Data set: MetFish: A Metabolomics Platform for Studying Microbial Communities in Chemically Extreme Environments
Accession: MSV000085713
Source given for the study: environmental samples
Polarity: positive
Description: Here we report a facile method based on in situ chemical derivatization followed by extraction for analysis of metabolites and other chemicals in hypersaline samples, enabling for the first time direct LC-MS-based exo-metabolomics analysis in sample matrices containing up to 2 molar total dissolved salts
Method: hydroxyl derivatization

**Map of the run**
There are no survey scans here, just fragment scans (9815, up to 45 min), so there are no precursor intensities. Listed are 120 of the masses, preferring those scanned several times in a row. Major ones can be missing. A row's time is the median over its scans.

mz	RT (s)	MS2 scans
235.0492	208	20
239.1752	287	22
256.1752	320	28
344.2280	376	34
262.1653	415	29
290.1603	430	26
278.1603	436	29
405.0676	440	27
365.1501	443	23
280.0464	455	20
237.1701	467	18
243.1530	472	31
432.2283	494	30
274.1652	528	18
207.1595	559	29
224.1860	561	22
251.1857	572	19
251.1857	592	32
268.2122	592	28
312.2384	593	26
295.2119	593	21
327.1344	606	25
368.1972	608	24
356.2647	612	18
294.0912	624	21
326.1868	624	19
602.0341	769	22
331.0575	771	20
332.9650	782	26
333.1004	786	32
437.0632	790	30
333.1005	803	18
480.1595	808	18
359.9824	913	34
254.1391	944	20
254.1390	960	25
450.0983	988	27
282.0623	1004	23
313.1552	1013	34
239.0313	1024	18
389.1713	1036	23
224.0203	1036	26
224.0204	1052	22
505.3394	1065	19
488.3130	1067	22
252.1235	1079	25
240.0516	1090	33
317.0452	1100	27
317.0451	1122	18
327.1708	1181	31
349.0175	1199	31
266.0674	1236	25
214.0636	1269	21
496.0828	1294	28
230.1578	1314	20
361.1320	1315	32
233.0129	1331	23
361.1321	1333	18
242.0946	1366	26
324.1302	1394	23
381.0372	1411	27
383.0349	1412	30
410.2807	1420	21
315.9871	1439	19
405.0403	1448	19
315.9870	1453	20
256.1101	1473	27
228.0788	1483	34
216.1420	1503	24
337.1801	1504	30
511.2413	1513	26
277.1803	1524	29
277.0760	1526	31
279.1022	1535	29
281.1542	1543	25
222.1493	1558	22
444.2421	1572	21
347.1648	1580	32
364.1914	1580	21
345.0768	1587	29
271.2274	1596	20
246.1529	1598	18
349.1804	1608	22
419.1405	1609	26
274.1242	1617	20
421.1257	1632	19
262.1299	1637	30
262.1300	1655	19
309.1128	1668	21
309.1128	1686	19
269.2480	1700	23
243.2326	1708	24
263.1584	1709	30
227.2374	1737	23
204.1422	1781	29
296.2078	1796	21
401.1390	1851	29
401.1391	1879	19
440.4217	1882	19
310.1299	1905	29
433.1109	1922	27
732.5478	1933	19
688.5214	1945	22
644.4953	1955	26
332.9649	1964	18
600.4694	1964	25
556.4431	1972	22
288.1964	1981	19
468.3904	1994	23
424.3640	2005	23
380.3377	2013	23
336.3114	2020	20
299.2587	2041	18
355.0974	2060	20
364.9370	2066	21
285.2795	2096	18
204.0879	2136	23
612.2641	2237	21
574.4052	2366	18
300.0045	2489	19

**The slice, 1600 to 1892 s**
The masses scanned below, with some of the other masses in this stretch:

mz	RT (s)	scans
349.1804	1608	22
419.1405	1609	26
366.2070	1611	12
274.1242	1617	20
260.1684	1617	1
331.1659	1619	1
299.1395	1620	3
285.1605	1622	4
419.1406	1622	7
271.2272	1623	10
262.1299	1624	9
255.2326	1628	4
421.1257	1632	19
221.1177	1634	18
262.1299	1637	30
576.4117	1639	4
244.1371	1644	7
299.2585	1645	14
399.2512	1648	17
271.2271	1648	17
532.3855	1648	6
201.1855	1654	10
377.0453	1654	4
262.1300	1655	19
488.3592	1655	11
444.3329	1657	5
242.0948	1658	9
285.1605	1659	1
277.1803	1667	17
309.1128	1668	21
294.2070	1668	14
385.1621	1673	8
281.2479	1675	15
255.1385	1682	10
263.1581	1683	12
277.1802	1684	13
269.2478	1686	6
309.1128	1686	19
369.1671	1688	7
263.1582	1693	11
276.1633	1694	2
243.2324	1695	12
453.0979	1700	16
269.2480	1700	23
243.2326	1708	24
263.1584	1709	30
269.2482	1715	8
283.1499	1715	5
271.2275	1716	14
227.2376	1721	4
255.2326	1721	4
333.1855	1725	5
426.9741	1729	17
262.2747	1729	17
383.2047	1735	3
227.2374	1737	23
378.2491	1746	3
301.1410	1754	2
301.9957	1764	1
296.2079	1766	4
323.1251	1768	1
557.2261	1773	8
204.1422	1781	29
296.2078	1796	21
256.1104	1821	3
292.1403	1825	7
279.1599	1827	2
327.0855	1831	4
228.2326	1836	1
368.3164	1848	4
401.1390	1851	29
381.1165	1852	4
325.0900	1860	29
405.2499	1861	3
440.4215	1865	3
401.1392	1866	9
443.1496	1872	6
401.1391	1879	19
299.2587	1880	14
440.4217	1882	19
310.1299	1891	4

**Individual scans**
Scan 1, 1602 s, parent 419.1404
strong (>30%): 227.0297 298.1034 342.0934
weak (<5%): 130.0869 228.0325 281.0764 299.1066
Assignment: C16H21F6N2O4+; most likely C16H17F6NO4 as [M+NH4]+. No structure assigned.
Chance of each structure for C16H17F6NO4 [M+NH4]+: COC(=O)C(NC(=O)OCc1cc(C(F)(F)F)cc(C(F)(F)F)c1)C(C)C (in silico): 16%; CCCC(NC(=O)OCc1cc(C(F)(F)F)cc(C(F)(F)F)c1)C(=O)OC (in silico): 5%; none of these: 79%
Peak assignments: 342.0934: C14H14F6NO2+; 298.1034: C13H14F6N+; 281.0764: C10H12F3N2O4+; 227.0297: C6H6F3N2O4+

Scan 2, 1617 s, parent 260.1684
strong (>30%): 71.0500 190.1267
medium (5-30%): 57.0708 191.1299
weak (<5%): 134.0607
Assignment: Ranked ion formulas (unconfirmed): C13H26NO2S+ 0.89. Top candidate: [M+H]+ of C13H25NO2S. If C13H26NO2S+: assigned ions: 190.1267 C9H20NOS+, 71.0500 C4H7O+, 57.0708 C4H9+. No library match.

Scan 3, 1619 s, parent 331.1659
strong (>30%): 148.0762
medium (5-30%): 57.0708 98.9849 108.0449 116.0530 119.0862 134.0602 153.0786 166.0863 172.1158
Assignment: Tentative composition C18H23N2O4+.
Peak assignments: 153.0786: C8H11NO2+•; 148.0762: C9H10NO+; 134.0602: C8H8NO+; 119.0862: C9H11+; 108.0449: C6H6NO+; 57.0708: C4H9+

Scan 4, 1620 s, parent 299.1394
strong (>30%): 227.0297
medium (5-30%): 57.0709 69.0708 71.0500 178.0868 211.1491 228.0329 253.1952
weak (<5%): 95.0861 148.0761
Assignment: Ion formula C17H19N2O3+; adduct and structure open. A better scan would help confirm this.

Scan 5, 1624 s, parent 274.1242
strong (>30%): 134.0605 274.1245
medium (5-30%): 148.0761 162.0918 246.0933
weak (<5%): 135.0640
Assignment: Precursor loses C2H4 to 246.0933. Ranked ion formulas (unconfirmed): C19H16NO+ 0.45; C16H17FNO2+ 0.29. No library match.

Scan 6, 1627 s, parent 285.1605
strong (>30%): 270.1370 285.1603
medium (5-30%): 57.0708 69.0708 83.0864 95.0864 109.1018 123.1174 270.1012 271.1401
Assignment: Ion formula C17H21N2O2+; adduct and structure open.
Peak assignments: 285.1603: precursor; 270.1370: C16H18N2O2+•; 123.1174: C9H15+; 109.1018: C8H13+; 95.0864: C7H11+; 83.0864: C6H11+; 69.0708: C5H9+; 57.0708: C4H9+

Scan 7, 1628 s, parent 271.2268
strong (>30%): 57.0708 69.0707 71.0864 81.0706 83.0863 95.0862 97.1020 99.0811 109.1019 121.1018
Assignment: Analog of FA 14:1; mass difference +44.0262, +C2H4O. Formula C16H30O3, [M+H]+. The scaffold is a hypothesis.
Peak assignments: 121.1018: C9H13+; 109.1019: C8H13+; 99.0811: C6H11O+; 97.1020: C7H13+; 95.0862: C7H11+; 83.0863: C6H11+; 81.0706: C6H9+; 71.0864: C5H11+; 69.0707: C5H9+; 57.0708: C4H9+

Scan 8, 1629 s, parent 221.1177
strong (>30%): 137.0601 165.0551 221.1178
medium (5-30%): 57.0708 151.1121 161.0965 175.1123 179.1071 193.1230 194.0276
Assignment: Ion formula C13H17O3+; adduct and structure open.
Peak assignments: 221.1178: precursor; 193.1230: C12H17O2+; 179.1071: C11H15O2+; 175.1123: C12H15O+; 165.0551: C9H9O3+; 161.0965: C11H13O+; 151.1121: C10H15O+; 137.0601: C8H9O2+; 57.0708: C4H9+

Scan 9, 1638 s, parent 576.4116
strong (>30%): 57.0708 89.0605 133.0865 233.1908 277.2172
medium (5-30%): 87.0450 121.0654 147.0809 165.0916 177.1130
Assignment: [M+NH4]+ of C30H54O9; a weak lead is Anapoe-X-114, CC(C)(C)CC(C)(C)c1ccc(OCCOCCOCCOCCOCCOCCOCCOCCO)cc1 or something close to it.
Chance of each structure for C30H54O9 [M+NH4]+: Anapoe-X-114, CC(C)(C)CC(C)(C)c1ccc(OCCOCCOCCOCCOCCOCCOCCOCCO)cc1: 33%; CCCCCCCCc1ccc(OCCOCCOCCOCCOCCOCCOCCOCCO)cc1: 11%; none of these: 56%
Peak assignments: 277.2172: C18H29O2+; 233.1908: C16H25O+; 177.1130: C8H17O4+; 165.0916: C10H13O2+; 147.0809: C10H11O+; 133.0865: C6H13O3+; 121.0654: C8H9O+; 89.0605: C4H9O2+; 87.0450: C4H7O2+; 57.0708: C4H9+

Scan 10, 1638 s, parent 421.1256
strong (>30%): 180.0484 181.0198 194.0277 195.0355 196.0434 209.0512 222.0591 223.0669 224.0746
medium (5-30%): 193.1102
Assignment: Tentative composition C20H25N2O4S2+.
Peak assignments: 224.0746: C11H14NO2S+; 223.0669: C11H13NO2S+•; 222.0591: C11H12NO2S+; 209.0512: C10H11NO2S+•; 196.0434: C9H10NO2S+; 195.0355: C9H9NO2S+•; 194.0277: C9H8NO2S+; 181.0198: C8H7NO2S+•; 180.0484: C9H10NOS+

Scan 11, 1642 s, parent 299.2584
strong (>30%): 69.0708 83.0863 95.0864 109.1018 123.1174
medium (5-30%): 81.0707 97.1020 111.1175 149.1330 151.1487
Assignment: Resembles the [M+H]+ spectrum of FA 16:1 (m/z 255.2319); the precursor differs by +C2H4O. That gives C18H34O3 ([M+H]+). Treat the relationship as a lead only.
Peak assignments: 151.1487: C11H19+; 149.1330: C11H17+; 123.1174: C9H15+; 111.1175: C8H15+; 109.1018: C8H13+; 97.1020: C7H13+; 95.0864: C7H11+; 83.0863: C6H11+; 81.0707: C6H9+; 69.0708: C5H9+

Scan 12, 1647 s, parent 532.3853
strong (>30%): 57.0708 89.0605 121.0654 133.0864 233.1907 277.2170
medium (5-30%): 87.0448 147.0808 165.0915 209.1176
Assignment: [M+NH4]+ of C28H50O8; a weak lead is CC(C)(C)CC(C)(C)c1ccc(OCCOCCOCCOCCOCCOCCOCCO)cc1 or something close to it. Likely class: Benzene and substituted derivatives.
Chance of each structure for C28H50O8 [M+NH4]+: CC(C)(C)CC(C)(C)c1ccc(OCCOCCOCCOCCOCCOCCOCCO)cc1: 46%; none of these: 54%
Peak assignments: 277.2170: C18H29O2+; 233.1907: C16H25O+; 209.1176: C12H17O3+; 165.0915: C10H13O2+; 147.0808: C10H11O+; 121.0654: C8H9O+; 87.0448: C4H7O2+; 57.0708: C4H9+

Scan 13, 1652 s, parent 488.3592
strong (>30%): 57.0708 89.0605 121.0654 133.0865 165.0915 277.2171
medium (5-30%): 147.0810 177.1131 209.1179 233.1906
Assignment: [M+NH4]+ of C26H46O7; a weak lead is CC(C)(C)CC(C)(C)c1ccc(OCCOCCOCCOCCOCCOCCO)cc1 or something close to it. Likely class: Benzene and substituted derivatives.
Chance of each structure for C26H46O7 [M+NH4]+: CC(C)(C)CC(C)(C)c1ccc(OCCOCCOCCOCCOCCOCCO)cc1: 45%; none of these: 55%
Peak assignments: 233.1906: C16H25O+; 209.1179: C12H17O3+; 165.0915: C10H13O2+; 147.0810: C10H11O+; 121.0654: C8H9O+; 57.0708: C4H9+

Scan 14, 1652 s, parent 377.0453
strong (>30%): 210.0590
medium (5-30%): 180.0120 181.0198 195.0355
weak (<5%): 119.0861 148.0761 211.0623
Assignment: Tentative composition C17H17N2O2S3+. Another ion of the same compound would help confirm this.
Peak assignments: 210.0590: C10H12NO2S+; 181.0198: C8H7NO2S+•; 180.0120: C8H6NO2S+

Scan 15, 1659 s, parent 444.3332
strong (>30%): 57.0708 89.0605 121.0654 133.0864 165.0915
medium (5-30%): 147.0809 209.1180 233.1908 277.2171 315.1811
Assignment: [M+NH4]+ of C24H42O6; a weak lead is CC(C)(C)CC(C)(C)c1ccc(OCCOCCOCCOCCOCCO)cc1 or something close to it. Likely class: Benzene and substituted derivatives.
Chance of each structure for C24H42O6 [M+NH4]+: CC(C)(C)CC(C)(C)c1ccc(OCCOCCOCCOCCOCCO)cc1: 44%; none of these: 56%
Peak assignments: 315.1811: C16H27O6+; 233.1908: C16H25O+; 209.1180: C12H17O3+; 165.0915: C10H13O2+; 147.0809: C10H11O+; 121.0654: C8H9O+; 57.0708: C4H9+

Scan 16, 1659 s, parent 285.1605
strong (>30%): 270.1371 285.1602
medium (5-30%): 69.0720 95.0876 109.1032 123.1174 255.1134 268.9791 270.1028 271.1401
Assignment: Tentative composition C17H21N2O2+. The call may need more than this one scan.
Peak assignments: 285.1602: precursor; 270.1371: C16H18N2O2+•; 255.1134: C15H15N2O2+; 123.1174: C9H15+

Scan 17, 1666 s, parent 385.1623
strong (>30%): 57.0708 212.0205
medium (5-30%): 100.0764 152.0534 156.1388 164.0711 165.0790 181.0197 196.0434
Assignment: Tentative composition C18H29N2O3S2+.
Peak assignments: 212.0205: C9H10NOS2+; 196.0434: C9H10NO2S+; 181.0197: C8H7NO2S+•; 165.0790: C9H11NO2+•; 164.0711: C9H10NO2+; 156.1388: C9H18NO+; 152.0534: C8H10NS+; 100.0764: C5H10NO+; 57.0708: C4H9+

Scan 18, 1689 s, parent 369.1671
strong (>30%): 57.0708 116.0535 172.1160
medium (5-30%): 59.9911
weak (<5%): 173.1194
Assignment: Ranked ion formulas (unconfirmed): C18H29N2O2S2+ 0.62. Top candidate: [M+H]+ of C18H28N2O2S2. If C18H29N2O2S2+: assigned ions: 172.1160 C9H18NS+, 116.0535 C5H10NS+, 59.9911 CH2NS+, 57.0708 C4H9+. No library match.

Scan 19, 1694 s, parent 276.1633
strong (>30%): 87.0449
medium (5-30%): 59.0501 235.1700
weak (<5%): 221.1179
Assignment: Ranked ion formulas (unconfirmed): C13H26NO3S+ 0.63. Top candidate: [M+H]+ of C13H25NO3S. If C13H26NO3S+: peaks explained: 87.0449 C4H7O2+, 59.0501 C3H7O+. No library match.

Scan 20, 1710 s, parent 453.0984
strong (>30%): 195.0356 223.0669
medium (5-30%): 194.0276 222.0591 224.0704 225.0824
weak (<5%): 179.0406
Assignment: Reads as siloxane background ion.

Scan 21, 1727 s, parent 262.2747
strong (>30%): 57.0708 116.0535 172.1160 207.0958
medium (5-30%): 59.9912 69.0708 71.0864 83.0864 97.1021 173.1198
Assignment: Small ions: 57.0708 C4H9+. No formula scored well. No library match.

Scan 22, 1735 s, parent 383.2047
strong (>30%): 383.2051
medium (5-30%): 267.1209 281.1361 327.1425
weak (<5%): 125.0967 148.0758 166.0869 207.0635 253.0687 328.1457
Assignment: [M+Na]+ of C18H32O7; best candidate, uncertain: Tributyl citrate, CCCCOC(=O)CC(O)(CC(=O)OCCCC)C(=O)OCCCC. Likely class: Carboxylic acids and derivatives.
Chance of each structure for C18H32O7 [M+Na]+: Tributyl citrate, CCCCOC(=O)CC(O)(CC(=O)OCCCC)C(=O)OCCCC: 58%; tris(2-methylpropyl) 2-hydroxypropane-1,2,3-tricarboxylate, CC(C)COC(=O)CC(O)(CC(=O)OCC(C)C)C(=O)OCC(C)C: 6%; none of these: 36%
Peak assignments: 383.2051: precursor; 327.1425: C14H24NaO7+; 267.1209: C12H20NaO5+; 207.0635: C9H12NaO4+

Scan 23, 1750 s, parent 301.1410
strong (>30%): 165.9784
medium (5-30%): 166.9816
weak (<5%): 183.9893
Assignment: Ion formula C16H22NaO4+; adduct and structure open. Another ion of the same compound would help confirm this.

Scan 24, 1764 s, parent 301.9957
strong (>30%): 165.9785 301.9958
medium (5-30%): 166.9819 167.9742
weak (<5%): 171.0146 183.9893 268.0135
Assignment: C14H9N2S3+; most likely C14H8N2S3 as [M+H]+. No structure assigned. The selected precursor is its M+1 isotope peak.

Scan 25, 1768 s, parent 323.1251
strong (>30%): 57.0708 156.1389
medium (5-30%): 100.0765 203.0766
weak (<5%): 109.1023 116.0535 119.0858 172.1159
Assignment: Tentative composition C16H23N2OS2+.
Chance of each structure for C16H22N2OS2 [M+H]+: CCCCN(CCCC)C(=O)Sc1nc2ccccc2s1 (in silico): 11%; CC(C)CN(CC(C)C)C(=O)Sc1nc2ccccc2s1 (in silico): 3%; none of these: 86%
Peak assignments: 172.1159: C9H18NS+; 156.1389: C9H18NO+; 119.0858: C9H11+; 116.0535: C5H10NS+; 109.1023: C8H13+; 100.0765: C5H10NO+; 57.0708: C4H9+

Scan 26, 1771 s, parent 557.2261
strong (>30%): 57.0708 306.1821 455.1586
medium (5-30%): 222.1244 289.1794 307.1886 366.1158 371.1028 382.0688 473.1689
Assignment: Tentative composition C28H37N4O4S2+.
Peak assignments: 473.1689: C23H29N4O3S2+; 455.1586: C23H27N4O2S2+; 382.0688: C19H16N3O2S2+; 371.1028: C18H19N4OS2+; 366.1158: C19H18N4O2S+•; 306.1821: C16H24N3O3+; 289.1794: C14H29N2S2+; 222.1244: C11H16N3O2+; 57.0708: C4H9+

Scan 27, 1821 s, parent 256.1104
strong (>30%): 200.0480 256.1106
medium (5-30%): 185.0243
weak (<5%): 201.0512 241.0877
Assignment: Precursor loses C4H8 to 200.0480. Ranked ion formulas (unconfirmed): C13H19ClNO2+ 0.45. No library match.

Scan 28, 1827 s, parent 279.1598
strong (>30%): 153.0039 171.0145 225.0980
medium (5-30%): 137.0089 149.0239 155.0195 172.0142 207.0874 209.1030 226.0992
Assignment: Ion formula C16H23O4+; adduct and structure open. Much of the strong signal is not assigned to this ion.

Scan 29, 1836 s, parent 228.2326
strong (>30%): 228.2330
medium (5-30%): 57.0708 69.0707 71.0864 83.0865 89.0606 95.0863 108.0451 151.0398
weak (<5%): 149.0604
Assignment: Tentative composition C14H30NO+.
Chance of each structure for C14H29NO [M+H]+: Tetradecanamide, CCCCCCCCCCCCCC(N)=O: 7%; 1-aminotetradecan-2-one, CCCCCCCCCCCCC(=O)CN: 3%; none of these: 90%
Peak assignments: 228.2330: precursor; 95.0863: C7H11+; 83.0865: C6H11+; 71.0864: C5H11+; 69.0707: C5H9+; 57.0708: C4H9+

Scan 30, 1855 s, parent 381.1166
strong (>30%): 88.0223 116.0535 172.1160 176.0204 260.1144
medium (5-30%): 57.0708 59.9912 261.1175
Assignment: Small ions: 57.0708 C4H9+. Ranked ion formulas (unconfirmed): C14H25N2O6S2+ 0.15. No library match.

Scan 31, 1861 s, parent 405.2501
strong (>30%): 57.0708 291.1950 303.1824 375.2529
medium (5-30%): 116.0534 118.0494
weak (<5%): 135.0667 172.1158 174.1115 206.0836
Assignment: Small ions: 57.0708 C4H9+. Ranked ion formulas (unconfirmed): C21H33N4O4+ 0.23. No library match.

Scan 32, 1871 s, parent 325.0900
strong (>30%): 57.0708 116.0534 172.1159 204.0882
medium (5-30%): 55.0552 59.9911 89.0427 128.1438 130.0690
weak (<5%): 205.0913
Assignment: Small ions: 57.0708 C4H9+, 55.0552 C4H7+. Ranked ion formulas (unconfirmed): C11H21N2O5S2+ 0.09. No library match.

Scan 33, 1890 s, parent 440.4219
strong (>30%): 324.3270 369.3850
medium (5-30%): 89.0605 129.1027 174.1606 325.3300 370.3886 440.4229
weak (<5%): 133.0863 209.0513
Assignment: Ranked ion formulas (unconfirmed): C26H54N3O2+ 0.53. Top candidate: [M+H]+ of C26H53N3O2. If C26H54N3O2+: assigned product ions: 369.3850 C23H49N2O+, 324.3270 C21H42NO+, 174.1606 C8H20N3O+, 129.1027 C6H13N2O+. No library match.

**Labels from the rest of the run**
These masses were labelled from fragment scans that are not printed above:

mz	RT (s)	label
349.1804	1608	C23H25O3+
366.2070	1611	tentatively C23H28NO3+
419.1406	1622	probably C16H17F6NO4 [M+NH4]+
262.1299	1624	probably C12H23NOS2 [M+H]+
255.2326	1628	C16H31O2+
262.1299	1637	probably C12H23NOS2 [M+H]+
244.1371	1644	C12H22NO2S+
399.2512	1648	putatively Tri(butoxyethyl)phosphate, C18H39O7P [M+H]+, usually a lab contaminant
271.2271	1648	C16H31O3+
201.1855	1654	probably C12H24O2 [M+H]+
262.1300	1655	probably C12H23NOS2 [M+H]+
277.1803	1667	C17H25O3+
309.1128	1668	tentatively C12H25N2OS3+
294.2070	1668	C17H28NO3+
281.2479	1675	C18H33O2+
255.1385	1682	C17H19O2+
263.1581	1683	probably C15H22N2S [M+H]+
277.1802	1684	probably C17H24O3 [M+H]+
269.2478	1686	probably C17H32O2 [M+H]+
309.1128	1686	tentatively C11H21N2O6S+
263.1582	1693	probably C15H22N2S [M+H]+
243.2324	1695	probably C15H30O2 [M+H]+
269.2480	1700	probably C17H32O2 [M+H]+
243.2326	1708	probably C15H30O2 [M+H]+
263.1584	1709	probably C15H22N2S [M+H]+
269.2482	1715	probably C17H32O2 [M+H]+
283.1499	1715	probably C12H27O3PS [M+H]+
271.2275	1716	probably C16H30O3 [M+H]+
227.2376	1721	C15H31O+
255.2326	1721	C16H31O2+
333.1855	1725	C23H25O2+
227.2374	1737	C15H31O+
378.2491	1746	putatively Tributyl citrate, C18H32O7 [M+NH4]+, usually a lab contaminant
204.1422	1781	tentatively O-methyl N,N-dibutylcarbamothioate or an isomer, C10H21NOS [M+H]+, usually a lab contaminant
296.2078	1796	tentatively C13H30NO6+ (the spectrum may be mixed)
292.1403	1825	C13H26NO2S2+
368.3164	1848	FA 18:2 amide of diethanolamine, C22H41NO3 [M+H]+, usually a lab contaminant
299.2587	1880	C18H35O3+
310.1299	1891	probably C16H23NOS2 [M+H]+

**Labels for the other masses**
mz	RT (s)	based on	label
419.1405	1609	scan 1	probably C16H17F6NO4 [M+NH4]+
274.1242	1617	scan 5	unassigned
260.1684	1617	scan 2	unassigned
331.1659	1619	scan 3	tentatively C18H23N2O4+
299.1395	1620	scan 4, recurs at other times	probably C17H19N2O3+ (perhaps background, or a peak's tail)
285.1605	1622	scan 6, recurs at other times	C17H21N2O2+ (perhaps background, or a peak's tail)
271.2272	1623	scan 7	probably C16H30O3 [M+H]+
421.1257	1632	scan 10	tentatively C20H25N2O4S2+
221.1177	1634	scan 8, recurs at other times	C13H17O3+ (perhaps background, or a peak's tail)
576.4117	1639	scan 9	tentatively Anapoe-X-114 or an isomer, C30H54O9 [M+NH4]+, usually a lab contaminant
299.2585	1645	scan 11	probably C18H34O3 [M+H]+
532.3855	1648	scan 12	tentatively CC(C)(C)CC(C)(C)c1ccc(OCCOCCOCCOCCOCCOCCOCCO)cc1 or an isomer, C28H50O8 [M+NH4]+, usually a lab contaminant
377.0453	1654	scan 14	tentatively C17H17N2O2S3+
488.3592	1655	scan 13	tentatively CC(C)(C)CC(C)(C)c1ccc(OCCOCCOCCOCCOCCOCCO)cc1 or an isomer, C26H46O7 [M+NH4]+, usually a lab contaminant
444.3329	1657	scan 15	tentatively CC(C)(C)CC(C)(C)c1ccc(OCCOCCOCCOCCOCCO)cc1 or an isomer, C24H42O6 [M+NH4]+, usually a lab contaminant
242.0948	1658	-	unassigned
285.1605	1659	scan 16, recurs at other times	tentatively C17H21N2O2+ (perhaps background, or a peak's tail)
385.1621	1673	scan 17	tentatively C18H29N2O3S2+
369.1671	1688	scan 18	unassigned
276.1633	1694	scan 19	unassigned
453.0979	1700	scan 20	probably a siloxane background ion
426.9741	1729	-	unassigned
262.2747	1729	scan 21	unassigned
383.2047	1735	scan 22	tentatively Tributyl citrate, C18H32O7 [M+Na]+, usually a lab contaminant
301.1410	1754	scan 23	probably C16H22NaO4+
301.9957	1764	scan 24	perhaps an isotope peak of C14H9N2S3+
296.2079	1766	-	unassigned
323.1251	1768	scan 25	tentatively C16H23N2OS2+
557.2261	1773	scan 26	tentatively C28H37N4O4S2+
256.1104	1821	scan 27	unassigned
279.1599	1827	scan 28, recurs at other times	probably C16H23O4+ (the spectrum may be mixed) (perhaps background, or a peak's tail)
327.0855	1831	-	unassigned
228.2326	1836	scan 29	tentatively C14H30NO+
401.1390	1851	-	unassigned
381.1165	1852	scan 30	unassigned
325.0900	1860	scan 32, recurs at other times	unassigned (perhaps background, or a peak's tail)
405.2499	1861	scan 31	unassigned
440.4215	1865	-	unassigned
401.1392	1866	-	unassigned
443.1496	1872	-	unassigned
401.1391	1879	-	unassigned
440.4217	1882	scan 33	unassigned